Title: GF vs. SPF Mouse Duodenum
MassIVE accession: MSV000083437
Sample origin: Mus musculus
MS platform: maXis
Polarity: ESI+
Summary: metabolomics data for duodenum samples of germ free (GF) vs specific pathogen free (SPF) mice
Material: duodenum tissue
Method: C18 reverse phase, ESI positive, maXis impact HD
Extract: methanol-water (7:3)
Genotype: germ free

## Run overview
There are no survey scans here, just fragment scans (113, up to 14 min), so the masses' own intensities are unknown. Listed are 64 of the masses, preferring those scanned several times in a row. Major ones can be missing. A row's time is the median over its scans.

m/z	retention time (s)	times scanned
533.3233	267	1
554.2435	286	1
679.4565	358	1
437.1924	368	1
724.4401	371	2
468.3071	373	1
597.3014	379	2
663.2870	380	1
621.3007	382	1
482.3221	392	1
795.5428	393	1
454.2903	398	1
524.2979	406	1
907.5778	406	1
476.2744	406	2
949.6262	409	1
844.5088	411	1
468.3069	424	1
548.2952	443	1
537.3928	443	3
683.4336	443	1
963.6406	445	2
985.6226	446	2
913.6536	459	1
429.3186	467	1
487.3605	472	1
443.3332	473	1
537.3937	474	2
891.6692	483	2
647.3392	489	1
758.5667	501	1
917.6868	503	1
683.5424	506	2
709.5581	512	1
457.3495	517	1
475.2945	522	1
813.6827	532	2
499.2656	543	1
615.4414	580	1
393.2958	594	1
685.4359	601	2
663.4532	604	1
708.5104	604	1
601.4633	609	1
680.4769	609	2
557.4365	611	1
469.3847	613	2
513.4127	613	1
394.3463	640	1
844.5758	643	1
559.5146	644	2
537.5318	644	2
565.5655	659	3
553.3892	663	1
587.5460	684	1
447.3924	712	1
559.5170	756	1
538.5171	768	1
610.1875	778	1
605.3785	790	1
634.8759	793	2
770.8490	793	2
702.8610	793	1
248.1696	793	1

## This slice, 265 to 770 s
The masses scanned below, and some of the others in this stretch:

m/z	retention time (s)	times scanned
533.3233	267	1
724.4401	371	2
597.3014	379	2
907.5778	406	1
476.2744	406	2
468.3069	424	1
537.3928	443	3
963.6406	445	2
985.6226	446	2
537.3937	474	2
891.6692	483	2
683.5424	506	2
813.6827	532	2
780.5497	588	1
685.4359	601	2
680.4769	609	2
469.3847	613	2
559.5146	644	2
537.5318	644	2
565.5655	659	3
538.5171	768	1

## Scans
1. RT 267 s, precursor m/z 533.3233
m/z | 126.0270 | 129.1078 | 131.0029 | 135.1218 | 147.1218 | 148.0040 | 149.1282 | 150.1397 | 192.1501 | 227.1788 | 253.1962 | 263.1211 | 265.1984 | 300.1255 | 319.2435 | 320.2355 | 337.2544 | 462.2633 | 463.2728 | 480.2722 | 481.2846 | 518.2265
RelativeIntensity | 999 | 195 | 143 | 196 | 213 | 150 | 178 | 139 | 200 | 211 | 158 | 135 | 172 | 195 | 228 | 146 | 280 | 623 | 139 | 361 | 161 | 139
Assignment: Ion C26H49N2O7S+, likely [M+NH4]+ of C26H45NO7S; structure open. This scan alone may not settle the call.
Ranked candidates for C26H45NO7S [M+NH4]+: CC(CCC(=O)NCCS(=O)(=O)O)C1CCC2C3(O)CCC4CC(O)CCC4(C)C3CC(O)C12C (0.11) | taurohyocholic acid, CC(CCC(=O)NCCS(=O)(=O)O)C1CCC2C3C(O)C(O)C4CC(O)CCC4(C)C3CCC12C (0.09) | CC(CCC(=O)NCCS(=O)(=O)O)C1CCC2(O)C3C(O)CC4CC(O)CCC4(C)C3CCC12C (0.03) | something else (0.77)
Peak assignments: 149.1282 C6H17N2O2+ | 192.1501 C13H20O+• | 227.1788 C17H23+ | 253.1962 C19H25+ | 263.1211 C14H19N2OS+ | 265.1984 C17H29S+ | 300.1255 C14H22NO4S+ | 319.2435 C24H31+ | 320.2355 C20H32O3+• | 337.2544 C21H37OS+ | 463.2728 C23H43O7S+ (loss of C3H6N2) | 481.2846 C26H43NO5S+•

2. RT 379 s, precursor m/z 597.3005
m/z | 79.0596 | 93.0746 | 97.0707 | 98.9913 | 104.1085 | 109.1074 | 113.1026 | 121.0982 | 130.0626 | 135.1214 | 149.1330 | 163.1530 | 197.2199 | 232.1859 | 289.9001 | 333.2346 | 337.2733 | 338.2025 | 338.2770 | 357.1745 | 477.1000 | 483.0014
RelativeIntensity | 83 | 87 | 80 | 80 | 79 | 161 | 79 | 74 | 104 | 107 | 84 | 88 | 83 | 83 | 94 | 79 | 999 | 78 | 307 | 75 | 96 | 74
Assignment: A weak lead: LPI 18:2, C27H49O12P, [M+H]+. This scan alone may not settle the call.
Peak assignments: 149.1330 C11H17+ | 337.2733 C21H37O3+

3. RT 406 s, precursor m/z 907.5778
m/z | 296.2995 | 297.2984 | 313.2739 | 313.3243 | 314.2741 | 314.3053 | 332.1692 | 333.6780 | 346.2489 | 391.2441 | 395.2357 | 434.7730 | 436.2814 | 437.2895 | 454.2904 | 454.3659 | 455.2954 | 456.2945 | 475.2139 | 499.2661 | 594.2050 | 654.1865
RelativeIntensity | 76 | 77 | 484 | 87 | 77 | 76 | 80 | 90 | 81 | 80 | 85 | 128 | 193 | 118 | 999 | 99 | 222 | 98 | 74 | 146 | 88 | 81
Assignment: Ion formula probably C42H89N2O14P2+.
Peak assignments: 313.2739 C19H37O3+ | 314.3053 C19H40NO2+ | 346.2489 C18H37NO3P+ | 436.2814 C21H43NO6P+ | 437.2895 C25H41O6+ | 499.2661 C22H44O10P+

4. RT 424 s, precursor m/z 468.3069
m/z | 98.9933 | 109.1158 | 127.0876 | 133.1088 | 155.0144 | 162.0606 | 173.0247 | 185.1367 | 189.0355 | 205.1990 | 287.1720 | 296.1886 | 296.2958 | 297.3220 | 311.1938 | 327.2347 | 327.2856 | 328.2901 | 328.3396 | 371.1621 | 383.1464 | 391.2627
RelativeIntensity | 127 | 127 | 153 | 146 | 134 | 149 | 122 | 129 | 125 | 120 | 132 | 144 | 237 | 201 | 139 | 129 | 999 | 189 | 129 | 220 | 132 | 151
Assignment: Ion formula probably C22H47NO7P+.

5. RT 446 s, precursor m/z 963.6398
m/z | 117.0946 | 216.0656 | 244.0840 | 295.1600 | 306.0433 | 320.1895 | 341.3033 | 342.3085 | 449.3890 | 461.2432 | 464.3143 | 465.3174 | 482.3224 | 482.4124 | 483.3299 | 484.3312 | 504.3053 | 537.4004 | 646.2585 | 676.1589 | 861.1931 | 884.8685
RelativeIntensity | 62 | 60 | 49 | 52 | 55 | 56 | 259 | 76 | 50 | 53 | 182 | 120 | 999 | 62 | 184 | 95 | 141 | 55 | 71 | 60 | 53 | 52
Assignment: Composition C46H97N2O14P2+; not identified further. This scan alone may not settle the call.
Peak assignments: 216.0656 C12H10NO3+ | 306.0433 C14H14NO3P2+ | 484.3312 C23H52NO5P2+

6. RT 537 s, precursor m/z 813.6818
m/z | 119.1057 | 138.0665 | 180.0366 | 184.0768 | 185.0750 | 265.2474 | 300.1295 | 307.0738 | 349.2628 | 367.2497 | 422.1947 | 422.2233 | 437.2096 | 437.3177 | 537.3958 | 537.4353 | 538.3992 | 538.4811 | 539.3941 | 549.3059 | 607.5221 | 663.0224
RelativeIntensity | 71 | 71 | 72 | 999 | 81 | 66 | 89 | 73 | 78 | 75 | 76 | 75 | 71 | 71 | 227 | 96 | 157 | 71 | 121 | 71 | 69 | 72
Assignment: Ion C47H94N2O6P+, likely [M+H]+ of C47H93N2O6P; structure open. Class: Sphingolipids.
Peak assignments: 119.1057 C6H15O2+ | 607.5221 C38H72O3P+

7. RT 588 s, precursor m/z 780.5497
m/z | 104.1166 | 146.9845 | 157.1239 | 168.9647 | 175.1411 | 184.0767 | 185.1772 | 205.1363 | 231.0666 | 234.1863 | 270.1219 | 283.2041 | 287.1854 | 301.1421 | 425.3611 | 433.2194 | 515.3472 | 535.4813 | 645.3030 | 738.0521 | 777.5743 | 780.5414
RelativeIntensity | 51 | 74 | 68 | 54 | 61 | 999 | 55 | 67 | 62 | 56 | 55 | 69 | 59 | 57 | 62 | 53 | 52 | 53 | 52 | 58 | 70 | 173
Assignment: Ion formula probably C42H80NNaO8P+. Another ion of the same compound would help confirm this.

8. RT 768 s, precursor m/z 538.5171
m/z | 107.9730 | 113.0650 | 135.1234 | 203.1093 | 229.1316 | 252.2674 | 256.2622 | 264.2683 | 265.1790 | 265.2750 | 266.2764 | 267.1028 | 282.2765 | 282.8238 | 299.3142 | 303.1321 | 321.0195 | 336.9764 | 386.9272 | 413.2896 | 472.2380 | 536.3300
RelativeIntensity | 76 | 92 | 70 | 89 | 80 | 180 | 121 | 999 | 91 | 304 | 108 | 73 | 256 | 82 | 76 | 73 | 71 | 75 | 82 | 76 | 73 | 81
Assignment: A weak lead: Cer 34:1;O2, C34H67NO3, [M+H]+.
Peak assignments: 252.2674 C17H34N+ | 256.2622 C16H34NO+ | 264.2683 C18H34N+

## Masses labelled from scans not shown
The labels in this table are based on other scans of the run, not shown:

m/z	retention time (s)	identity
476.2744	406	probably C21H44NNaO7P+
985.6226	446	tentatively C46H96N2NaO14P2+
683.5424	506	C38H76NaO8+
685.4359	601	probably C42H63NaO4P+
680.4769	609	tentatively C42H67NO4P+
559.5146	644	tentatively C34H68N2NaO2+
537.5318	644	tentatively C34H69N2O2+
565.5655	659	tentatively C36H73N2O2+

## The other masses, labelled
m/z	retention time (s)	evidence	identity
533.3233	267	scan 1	probably C26H45NO7S [M+NH4]+
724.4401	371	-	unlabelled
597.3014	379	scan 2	tentatively LPI 18:2, C27H49O12P [M+H]+
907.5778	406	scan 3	tentatively C42H89N2O14P2+
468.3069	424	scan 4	tentatively C22H47NO7P+
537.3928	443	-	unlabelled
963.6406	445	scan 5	probably C46H97N2O14P2+
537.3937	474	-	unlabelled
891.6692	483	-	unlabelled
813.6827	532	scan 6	probably C47H93N2O6P [M+H]+
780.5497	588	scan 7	tentatively C42H80NNaO8P+
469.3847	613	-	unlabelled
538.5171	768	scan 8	tentatively Cer 34:1;O2, C34H67NO3 [M+H]+